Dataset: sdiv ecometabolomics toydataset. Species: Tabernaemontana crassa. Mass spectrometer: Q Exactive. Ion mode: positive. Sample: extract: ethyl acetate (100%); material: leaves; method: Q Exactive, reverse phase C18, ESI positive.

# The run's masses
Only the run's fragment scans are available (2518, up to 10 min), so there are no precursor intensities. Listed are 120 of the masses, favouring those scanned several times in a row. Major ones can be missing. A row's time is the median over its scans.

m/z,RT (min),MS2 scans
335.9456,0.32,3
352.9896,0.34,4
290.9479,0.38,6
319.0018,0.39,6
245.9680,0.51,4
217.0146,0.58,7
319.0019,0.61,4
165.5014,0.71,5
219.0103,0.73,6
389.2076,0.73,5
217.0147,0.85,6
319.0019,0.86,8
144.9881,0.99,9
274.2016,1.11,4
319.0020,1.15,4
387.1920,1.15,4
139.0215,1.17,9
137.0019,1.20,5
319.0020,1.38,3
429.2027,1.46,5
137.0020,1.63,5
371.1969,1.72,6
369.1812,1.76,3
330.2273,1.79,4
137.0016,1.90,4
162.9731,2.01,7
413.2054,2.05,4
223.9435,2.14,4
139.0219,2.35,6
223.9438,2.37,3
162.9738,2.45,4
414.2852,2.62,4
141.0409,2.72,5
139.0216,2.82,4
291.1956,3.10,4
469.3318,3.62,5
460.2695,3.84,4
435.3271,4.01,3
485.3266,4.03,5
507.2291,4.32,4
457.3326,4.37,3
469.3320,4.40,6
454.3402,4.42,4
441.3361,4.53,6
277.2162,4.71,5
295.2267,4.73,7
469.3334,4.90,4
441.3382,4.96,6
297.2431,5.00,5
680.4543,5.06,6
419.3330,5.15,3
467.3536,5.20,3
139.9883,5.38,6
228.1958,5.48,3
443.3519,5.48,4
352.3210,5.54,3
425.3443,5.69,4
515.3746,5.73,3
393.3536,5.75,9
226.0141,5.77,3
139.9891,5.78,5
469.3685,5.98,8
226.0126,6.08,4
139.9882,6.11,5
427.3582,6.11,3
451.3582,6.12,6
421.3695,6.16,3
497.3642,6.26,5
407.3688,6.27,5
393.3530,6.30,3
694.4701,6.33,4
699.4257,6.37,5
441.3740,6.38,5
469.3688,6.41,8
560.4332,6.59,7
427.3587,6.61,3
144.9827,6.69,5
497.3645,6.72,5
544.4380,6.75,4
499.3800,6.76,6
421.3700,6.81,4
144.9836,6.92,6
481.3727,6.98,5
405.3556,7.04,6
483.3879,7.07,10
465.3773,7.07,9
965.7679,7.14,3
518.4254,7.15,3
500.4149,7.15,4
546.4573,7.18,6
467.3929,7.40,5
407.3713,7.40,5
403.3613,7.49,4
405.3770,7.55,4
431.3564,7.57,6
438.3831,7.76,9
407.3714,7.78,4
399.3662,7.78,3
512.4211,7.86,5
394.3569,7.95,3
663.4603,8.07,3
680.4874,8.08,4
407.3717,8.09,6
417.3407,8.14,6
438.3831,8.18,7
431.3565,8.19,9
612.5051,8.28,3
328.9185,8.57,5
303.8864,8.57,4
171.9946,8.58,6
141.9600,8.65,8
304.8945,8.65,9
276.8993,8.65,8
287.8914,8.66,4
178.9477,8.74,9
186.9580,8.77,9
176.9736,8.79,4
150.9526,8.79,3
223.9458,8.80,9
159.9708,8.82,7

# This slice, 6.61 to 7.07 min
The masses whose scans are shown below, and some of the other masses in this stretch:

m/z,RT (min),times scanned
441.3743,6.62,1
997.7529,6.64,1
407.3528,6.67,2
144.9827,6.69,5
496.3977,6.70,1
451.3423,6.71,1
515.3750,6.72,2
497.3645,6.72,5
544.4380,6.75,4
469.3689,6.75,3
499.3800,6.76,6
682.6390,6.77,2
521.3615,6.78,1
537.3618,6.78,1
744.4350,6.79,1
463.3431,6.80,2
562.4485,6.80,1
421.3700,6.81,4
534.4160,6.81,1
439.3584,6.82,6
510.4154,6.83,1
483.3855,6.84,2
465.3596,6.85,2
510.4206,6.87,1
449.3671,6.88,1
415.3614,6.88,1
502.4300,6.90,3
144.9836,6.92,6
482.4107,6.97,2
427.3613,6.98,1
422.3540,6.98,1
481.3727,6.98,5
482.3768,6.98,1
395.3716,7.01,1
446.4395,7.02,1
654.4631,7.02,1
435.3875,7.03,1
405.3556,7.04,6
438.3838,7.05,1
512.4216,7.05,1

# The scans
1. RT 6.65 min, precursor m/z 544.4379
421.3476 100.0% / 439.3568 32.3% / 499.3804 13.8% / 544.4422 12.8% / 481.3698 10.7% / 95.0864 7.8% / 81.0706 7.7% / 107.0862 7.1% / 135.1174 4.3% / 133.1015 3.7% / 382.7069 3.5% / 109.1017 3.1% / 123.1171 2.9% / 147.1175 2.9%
Composition C34H58NO4+; not identified further. Some main peaks are unassigned, so the spectrum may be mixed.

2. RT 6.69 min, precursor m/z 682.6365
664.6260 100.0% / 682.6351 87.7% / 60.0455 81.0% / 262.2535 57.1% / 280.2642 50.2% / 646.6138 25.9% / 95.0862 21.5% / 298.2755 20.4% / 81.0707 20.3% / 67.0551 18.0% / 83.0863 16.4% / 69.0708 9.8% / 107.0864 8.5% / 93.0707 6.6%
Likely formula C42H83NO5 ([M+H]+, ion C42H84NO5+). Confidence 0.96.
Peak formulas, by exact mass: 60.0455 C2H6NO+; 67.0551 C5H7+; 69.0708 C5H9+; 81.0707 C6H9+; 83.0863 C6H11+; 93.0707 C7H9+; 95.0862 C7H11+; 107.0864 C8H11+; 262.2535 C18H32N+; 280.2642 C18H34NO+; 298.2755 C18H36NO2+; 646.6138 C42H80NO3+; 664.6260 C42H82NO4+; 682.6351 C42H84NO5+ (precursor)

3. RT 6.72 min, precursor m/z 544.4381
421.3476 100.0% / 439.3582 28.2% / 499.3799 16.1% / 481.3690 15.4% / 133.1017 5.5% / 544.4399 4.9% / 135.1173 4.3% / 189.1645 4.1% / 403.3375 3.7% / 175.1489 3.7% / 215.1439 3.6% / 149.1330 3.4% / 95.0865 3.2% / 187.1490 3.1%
Composition C34H58NO4+; not identified further. Some main peaks are unassigned, so the spectrum may be mixed.

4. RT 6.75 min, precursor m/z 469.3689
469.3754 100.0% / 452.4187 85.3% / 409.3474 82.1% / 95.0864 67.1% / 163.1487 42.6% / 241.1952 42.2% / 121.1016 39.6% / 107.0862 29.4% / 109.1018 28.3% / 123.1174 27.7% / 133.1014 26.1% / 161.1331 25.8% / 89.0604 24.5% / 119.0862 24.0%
Losses from the precursor: C2H4O2 to 409.3474. Low-mass fragments fit 163.1487 C12H19+, 161.1331 C12H17+, 123.1174 C9H15+, 119.0862 C9H11+, 109.1018 C8H13+, 107.0862 C8H11+, 95.0864 C7H11+, 89.0604 C4H9O2+. Possible markers: 89.0604 (polyethylene glycol unit). Formula: undetermined. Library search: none.

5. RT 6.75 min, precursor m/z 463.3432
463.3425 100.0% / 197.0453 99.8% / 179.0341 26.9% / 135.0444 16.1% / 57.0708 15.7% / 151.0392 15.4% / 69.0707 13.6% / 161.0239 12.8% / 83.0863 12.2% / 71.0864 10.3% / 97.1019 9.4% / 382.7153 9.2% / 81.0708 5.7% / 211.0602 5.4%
Tentative composition C28H47O5+. Confidence 0.85.
Peak formulas, by exact mass: 57.0708 C4H9+; 69.0707 C5H9+; 71.0864 C5H11+; 81.0708 C6H9+; 83.0863 C6H11+; 97.1019 C7H13+; 135.0444 C8H7O2+; 151.0392 C8H7O3+; 161.0239 C9H5O3+; 179.0341 C9H7O4+; 197.0453 C9H9O5+; 211.0602 C10H11O5+; 463.3425 C28H47O5+ (precursor)

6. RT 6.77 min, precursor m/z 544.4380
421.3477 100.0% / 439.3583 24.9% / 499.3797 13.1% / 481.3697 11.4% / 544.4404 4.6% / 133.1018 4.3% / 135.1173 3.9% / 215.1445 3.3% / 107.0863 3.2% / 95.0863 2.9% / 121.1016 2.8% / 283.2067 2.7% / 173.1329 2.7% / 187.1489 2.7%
Composition C34H58NO4+; not identified further. Some main peaks are unassigned, so the spectrum may be mixed.

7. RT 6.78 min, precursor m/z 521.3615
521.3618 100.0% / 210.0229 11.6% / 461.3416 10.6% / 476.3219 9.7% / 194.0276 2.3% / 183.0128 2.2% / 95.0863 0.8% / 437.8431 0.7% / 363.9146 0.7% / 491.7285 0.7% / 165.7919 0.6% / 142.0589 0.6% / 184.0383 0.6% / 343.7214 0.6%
Composition C32H50NaO4+; not identified further. Another ion of the same compound would help confirm this.

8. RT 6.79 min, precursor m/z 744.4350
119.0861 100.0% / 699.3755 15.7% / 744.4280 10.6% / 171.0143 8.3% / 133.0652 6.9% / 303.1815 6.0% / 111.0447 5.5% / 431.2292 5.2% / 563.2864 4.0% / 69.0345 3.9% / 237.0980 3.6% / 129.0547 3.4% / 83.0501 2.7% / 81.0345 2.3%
Losses from the precursor: C2H7N to 699.3755. Low-mass fragments fit 119.0861 C9H11+. Formula candidates: C41H62NO11+, score 0.11. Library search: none.

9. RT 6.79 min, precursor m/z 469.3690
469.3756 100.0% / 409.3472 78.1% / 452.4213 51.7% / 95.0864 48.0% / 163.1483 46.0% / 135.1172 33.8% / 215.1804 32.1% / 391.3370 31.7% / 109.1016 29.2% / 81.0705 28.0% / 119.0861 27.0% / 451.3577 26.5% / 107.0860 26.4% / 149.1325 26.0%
Losses from the precursor: H2O to 451.3577, C2H4O2 to 409.3472. Low-mass fragments fit 135.1172 C10H15+, 119.0861 C9H11+, 109.1016 C8H13+, 107.0860 C8H11+, 95.0864 C7H11+, 81.0705 C6H9+. Formula: undetermined. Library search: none.

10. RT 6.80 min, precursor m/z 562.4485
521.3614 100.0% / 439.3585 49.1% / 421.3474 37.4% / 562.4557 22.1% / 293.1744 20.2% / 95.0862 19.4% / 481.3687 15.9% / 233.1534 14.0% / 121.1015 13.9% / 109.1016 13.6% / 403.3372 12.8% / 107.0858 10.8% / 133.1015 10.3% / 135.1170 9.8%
Tentative composition C34H60NO5+. Another ion of the same compound would help confirm this. Some main peaks are unassigned, so the spectrum may be mixed.

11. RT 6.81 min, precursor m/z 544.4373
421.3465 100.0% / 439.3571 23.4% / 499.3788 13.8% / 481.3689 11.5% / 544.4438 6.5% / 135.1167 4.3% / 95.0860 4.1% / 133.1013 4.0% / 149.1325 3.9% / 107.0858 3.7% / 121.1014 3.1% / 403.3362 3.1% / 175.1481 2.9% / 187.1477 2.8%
Composition C34H58NO4+; not identified further. Some main peaks are unassigned, so the spectrum may be mixed.

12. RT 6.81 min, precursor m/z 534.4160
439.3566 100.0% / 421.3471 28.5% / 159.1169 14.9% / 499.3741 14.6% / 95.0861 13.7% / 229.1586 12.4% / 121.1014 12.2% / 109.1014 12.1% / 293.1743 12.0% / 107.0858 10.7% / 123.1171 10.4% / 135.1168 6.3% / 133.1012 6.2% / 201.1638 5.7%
Likely formula C32H52O5 ([M+NH4]+, ion C32H56NO5+). Confidence 0.98.
Peak formulas, by exact mass: 95.0861 C7H11+; 107.0858 C8H11+; 109.1014 C8H13+; 123.1171 C9H15+; 133.1012 C10H13+; 135.1168 C10H15+; 159.1169 C12H15+; 201.1638 C15H21+; 229.1586 C16H21O+; 293.1743 C17H25O4+; 421.3471 C30H45O+; 439.3566 C30H47O2+

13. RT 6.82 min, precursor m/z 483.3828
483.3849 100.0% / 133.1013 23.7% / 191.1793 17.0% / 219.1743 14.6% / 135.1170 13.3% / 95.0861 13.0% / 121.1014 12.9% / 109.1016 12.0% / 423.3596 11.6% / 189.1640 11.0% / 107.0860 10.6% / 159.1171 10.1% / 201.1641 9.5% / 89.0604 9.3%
Likely formula C32H50O3 ([M+H]+, ion C32H51O3+). Confidence 0.88.
Peak formulas, by exact mass: 95.0861 C7H11+; 107.0860 C8H11+; 109.1016 C8H13+; 133.1013 C10H13+; 135.1170 C10H15+; 159.1171 C12H15+; 189.1640 C14H21+; 191.1793 C14H23+; 201.1641 C15H21+; 219.1743 C15H23O+; 483.3849 C32H51O3+ (precursor)

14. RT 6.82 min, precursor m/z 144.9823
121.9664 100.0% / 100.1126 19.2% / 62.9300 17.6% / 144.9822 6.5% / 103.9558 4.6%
Likely inorganic or metal-containing ion. A better scan would help confirm this. Confidence 0.68.

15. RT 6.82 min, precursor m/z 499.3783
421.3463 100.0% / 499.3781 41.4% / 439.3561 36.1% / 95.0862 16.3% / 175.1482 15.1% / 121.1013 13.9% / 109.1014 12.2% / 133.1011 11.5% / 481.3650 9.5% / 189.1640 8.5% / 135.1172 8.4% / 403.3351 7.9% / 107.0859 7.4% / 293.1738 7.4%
Elutes with scan 12, and the two masses fit one molecule, C32H52O5, as [M+NH4]+ there and [M+H-H2O]+ here. That would make the ion C32H51O4+.
Peak formulas, by exact mass: 95.0862 C7H11+; 107.0859 C8H11+; 109.1014 C8H13+; 133.1011 C10H13+; 135.1172 C10H15+; 175.1482 C13H19+; 189.1640 C14H21+; 293.1738 C17H25O4+; 403.3351 C30H43+; 421.3463 C30H45O+; 439.3561 C30H47O2+; 481.3650 C32H49O3+; 499.3781 C32H51O4+ (precursor)

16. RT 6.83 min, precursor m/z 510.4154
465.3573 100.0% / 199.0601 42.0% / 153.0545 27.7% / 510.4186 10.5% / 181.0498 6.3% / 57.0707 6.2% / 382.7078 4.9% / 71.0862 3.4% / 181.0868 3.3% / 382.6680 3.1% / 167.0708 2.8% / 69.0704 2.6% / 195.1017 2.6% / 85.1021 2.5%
Tentative composition C30H56NO5+. A better scan would help confirm this. Confidence 0.65.
Peak formulas, by exact mass: 57.0707 C4H9+; 153.0545 C8H9O3+; 181.0498 C9H9O4+; 199.0601 C9H11O5+; 465.3573 C28H49O5+; 510.4186 C30H56NO5+ (precursor)

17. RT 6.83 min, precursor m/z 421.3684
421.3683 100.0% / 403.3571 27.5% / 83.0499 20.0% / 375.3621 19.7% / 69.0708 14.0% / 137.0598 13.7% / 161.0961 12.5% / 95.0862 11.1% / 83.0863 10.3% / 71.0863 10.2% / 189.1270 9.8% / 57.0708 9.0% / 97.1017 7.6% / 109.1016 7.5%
Composition C27H49O3+; not identified further. Confidence 0.99.
Peak formulas, by exact mass: 57.0708 C4H9+; 69.0708 C5H9+; 71.0863 C5H11+; 83.0499 C5H7O+; 83.0863 C6H11+; 95.0862 C7H11+; 97.1017 C7H13+; 109.1016 C8H13+; 137.0598 C8H9O2+; 161.0961 C11H13O+; 189.1270 C13H17O+; 375.3621 C26H47O+; 403.3571 C27H47O2+; 421.3683 C27H49O3+ (precursor)

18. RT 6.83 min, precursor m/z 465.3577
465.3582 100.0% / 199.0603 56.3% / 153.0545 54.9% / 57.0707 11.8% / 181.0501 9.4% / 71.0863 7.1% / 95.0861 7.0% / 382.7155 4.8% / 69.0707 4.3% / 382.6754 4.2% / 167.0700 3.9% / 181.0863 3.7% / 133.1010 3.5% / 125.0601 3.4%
Tentative composition C28H49O5+. Confidence 0.74.
Peak formulas, by exact mass: 57.0707 C4H9+; 69.0707 C5H9+; 71.0863 C5H11+; 95.0861 C7H11+; 125.0601 C7H9O2+; 133.1010 C10H13+; 153.0545 C8H9O3+; 167.0700 C9H11O3+; 181.0501 C9H9O4+; 181.0863 C10H13O3+; 199.0603 C9H11O5+; 465.3582 C28H49O5+ (precursor)

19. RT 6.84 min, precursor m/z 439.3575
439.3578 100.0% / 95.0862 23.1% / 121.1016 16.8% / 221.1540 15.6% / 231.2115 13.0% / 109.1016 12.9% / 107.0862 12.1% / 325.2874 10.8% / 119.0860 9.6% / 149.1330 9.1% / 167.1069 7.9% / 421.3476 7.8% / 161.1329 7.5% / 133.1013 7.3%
Composition C30H47O2+; not identified further. Confidence 1.00. Likely class: Prenol lipids.
Peak formulas, by exact mass: 95.0862 C7H11+; 107.0862 C8H11+; 109.1016 C8H13+; 119.0860 C9H11+; 133.1013 C10H13+; 149.1330 C11H17+; 161.1329 C12H17+; 167.1069 C10H15O2+; 221.1540 C14H21O2+; 231.2115 C17H27+; 325.2874 C24H37+; 421.3476 C30H45O+; 439.3578 C30H47O2+ (precursor)

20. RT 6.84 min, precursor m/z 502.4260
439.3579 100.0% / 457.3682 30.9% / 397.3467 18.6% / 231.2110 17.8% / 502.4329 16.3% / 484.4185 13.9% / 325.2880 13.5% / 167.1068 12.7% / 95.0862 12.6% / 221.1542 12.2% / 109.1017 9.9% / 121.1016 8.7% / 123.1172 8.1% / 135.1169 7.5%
Likely formula C32H52O3 ([M+NH4]+, ion C32H56NO3+). A better scan would help confirm this. Confidence 0.74.
Peak formulas, by exact mass: 95.0862 C7H11+; 109.1017 C8H13+; 123.1172 C9H15+; 135.1169 C10H15+; 167.1068 C10H15O2+; 221.1542 C14H21O2+; 231.2110 C17H27+; 325.2880 C24H37+; 397.3467 C28H45O+; 439.3579 C30H47O2+; 457.3682 C30H49O3+; 484.4185 C32H54NO2+; 502.4329 C32H56NO3+ (precursor)

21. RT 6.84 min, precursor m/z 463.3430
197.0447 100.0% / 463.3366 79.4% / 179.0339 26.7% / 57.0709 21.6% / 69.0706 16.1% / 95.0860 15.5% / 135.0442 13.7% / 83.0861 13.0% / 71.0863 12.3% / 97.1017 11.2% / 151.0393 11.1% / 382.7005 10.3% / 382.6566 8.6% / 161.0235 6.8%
Formula candidates: C28H47O5+, score 0.67. Assuming C28H47O5+: peaks explained: 197.0447 C9H9O5+, 179.0339 C9H7O4+, 161.0235 C9H5O3+, 151.0393 C8H7O3+, 135.0442 C8H7O2+, 97.1017 C7H13+, 95.0860 C7H11+, 83.0861 C6H11+, 71.0863 C5H11+, 69.0706 C5H9+, 57.0709 C4H9+. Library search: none.

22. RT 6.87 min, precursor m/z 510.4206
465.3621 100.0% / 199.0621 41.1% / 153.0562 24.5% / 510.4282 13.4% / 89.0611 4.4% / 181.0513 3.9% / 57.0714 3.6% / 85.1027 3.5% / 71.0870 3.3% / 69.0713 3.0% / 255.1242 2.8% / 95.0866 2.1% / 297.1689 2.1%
Tentative composition C30H56NO5+. A better scan would help confirm this. Confidence 0.60.
Peak formulas, by exact mass: 153.0562 C8H9O3+; 199.0621 C9H11O5+; 465.3621 C28H49O5+

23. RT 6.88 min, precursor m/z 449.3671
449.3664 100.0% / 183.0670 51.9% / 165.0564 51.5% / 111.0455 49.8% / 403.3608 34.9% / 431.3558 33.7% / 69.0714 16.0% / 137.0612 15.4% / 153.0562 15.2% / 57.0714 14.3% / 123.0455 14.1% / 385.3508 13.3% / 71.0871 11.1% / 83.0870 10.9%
Composition C28H49O4+; not identified further. Confidence 0.94.
Peak formulas, by exact mass: 57.0714 C4H9+; 69.0714 C5H9+; 71.0871 C5H11+; 83.0870 C6H11+; 111.0455 C6H7O2+; 123.0455 C7H7O2+; 137.0612 C8H9O2+; 153.0562 C8H9O3+; 165.0564 C9H9O3+; 183.0670 C9H11O4+; 385.3508 C27H45O+; 403.3608 C27H47O2+; 431.3558 C28H47O3+; 449.3664 C28H49O4+ (precursor)

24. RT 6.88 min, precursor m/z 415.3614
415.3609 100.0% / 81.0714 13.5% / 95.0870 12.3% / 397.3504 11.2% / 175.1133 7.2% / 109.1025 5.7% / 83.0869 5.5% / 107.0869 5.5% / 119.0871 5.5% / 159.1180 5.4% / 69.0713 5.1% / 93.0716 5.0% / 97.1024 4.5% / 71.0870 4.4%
Likely formula C28H46O2 ([M+H]+, ion C28H47O2+). Confidence 0.85. Likely class: Steroids and steroid derivatives.
Peak formulas, by exact mass: 69.0713 C5H9+; 71.0870 C5H11+; 81.0714 C6H9+; 83.0869 C6H11+; 93.0716 C7H9+; 95.0870 C7H11+; 97.1024 C7H13+; 107.0869 C8H11+; 109.1025 C8H13+; 119.0871 C9H11+; 159.1180 C12H15+; 175.1133 C12H15O+; 397.3504 C28H45O+; 415.3609 C28H47O2+ (precursor)
Structure candidates for C28H46O2 [M+H]+, most likely first: 7-Ketocampesterol, CC(C)C(C)CCC(C)C1CCC2C3C(=O)C=C4CC(O)CCC4(C)C3CCC12C 12%; CC(C)C(C)CCC(C)C1CCC2C3C(C=O)=C4CC(O)CCC4(C)C3CCC12C 10%; 5a-Campestan-3,6-dion, CC(C)C(C)CCC(C)C1CCC2C3CC(=O)C4CC(=O)CCC4(C)C3CCC12C 4%; CCC(CCCC1CCC2C3C(=O)C=C4CC(O)CCC4(C)C3CCC12C)C(C)C 4%; CC(CCCC(C)(C)C)C1CCC2C3C(=O)C=C4CC(O)CCC4(C)C3CCC12C 3%; not listed 67%

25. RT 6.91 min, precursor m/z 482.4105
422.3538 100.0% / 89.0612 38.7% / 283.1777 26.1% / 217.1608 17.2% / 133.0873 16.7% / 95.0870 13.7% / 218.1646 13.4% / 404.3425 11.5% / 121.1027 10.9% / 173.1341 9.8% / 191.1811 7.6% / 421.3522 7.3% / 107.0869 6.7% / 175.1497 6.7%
Tentative composition C25H56NO7+. A better scan would help confirm this.

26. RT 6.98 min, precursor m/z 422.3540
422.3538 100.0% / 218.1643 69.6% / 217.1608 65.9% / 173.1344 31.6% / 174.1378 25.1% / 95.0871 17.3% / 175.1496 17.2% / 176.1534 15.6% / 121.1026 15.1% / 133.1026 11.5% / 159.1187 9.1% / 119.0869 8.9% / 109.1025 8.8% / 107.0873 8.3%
Low-mass fragments fit 133.1026 C10H13+, 119.0869 C9H11+, 109.1025 C8H13+, 107.0873 C8H11+, 95.0871 C7H11+. Formula: undetermined. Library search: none.

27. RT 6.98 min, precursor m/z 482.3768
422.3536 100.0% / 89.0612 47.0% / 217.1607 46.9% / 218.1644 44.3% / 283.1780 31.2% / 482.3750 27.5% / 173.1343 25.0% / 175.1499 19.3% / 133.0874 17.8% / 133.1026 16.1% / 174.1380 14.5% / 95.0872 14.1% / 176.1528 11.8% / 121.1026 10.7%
Losses from the precursor: C2H4O2 to 422.3536. Low-mass fragments fit 133.1026 C10H13+, 95.0872 C7H11+, 89.0612 C4H9O2+. Possible markers: 89.0612 (polyethylene glycol unit). Formula: undetermined. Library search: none.

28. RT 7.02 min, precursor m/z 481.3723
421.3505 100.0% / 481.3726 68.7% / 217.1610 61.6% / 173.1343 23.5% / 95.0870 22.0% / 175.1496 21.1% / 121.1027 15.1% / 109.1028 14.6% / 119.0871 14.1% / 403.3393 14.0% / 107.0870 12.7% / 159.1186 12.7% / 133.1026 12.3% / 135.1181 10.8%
Composition C32H49O3+; not identified further. A better scan would help confirm this. Confidence 0.98.
Peak formulas, by exact mass: 95.0870 C7H11+; 107.0870 C8H11+; 109.1028 C8H13+; 119.0871 C9H11+; 133.1026 C10H13+; 135.1181 C10H15+; 159.1186 C12H15+; 173.1343 C13H17+; 175.1496 C13H19+; 217.1610 C15H21O+; 403.3393 C30H43+; 421.3505 C30H45O+; 481.3726 C32H49O3+ (precursor)

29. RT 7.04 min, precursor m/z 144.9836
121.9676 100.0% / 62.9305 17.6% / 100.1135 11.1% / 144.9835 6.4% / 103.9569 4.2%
Likely inorganic or metal-containing ion. Confidence 0.80.

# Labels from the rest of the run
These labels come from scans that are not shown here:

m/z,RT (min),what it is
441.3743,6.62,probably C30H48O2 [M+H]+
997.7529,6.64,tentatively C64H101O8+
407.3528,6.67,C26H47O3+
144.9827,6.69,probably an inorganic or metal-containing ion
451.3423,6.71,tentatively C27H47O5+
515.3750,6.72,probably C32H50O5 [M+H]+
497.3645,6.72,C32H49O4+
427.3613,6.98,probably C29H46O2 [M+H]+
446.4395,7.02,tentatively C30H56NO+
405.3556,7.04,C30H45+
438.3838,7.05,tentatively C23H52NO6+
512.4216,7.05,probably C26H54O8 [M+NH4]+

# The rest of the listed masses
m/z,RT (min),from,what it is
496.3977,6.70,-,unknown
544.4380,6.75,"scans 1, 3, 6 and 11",probably C34H58NO4+ (the spectrum may be mixed)
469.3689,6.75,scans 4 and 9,unknown
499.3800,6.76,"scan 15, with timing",probably [M+H-H2O]+ of the molecule that gives 534.4160 (C32H52O5)
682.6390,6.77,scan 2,probably C42H83NO5 [M+H]+
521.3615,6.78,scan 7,probably C32H50NaO4+
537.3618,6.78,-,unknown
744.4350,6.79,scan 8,unknown
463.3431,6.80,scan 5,tentatively C28H47O5+
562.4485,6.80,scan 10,tentatively C34H60NO5+ (the spectrum may be mixed)
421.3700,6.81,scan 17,C27H49O3+
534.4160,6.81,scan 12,probably C32H52O5 [M+NH4]+
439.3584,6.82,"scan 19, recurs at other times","C30H47O2+ (perhaps background, or a peak's tail)"
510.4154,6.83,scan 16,tentatively C30H56NO5+
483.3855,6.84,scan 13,probably C32H50O3 [M+H]+
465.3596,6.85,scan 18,tentatively C28H49O5+
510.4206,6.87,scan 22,tentatively C30H56NO5+
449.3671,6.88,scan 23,C28H49O4+
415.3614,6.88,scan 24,probably C28H46O2 [M+H]+
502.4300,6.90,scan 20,probably C32H52O3 [M+NH4]+
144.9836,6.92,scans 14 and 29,probably an inorganic or metal-containing ion
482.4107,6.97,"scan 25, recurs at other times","tentatively C25H56NO7+ (perhaps background, or a peak's tail)"
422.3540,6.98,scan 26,unknown
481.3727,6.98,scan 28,probably C32H49O3+
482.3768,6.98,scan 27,unknown
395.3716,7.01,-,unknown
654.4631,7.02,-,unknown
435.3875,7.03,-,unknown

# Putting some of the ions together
- At 6.81 min, 2 masses probably come from one molecule, C32H52O5: 534.4160 [M+NH4]+ and 499.3800 [M+H-H2O]+.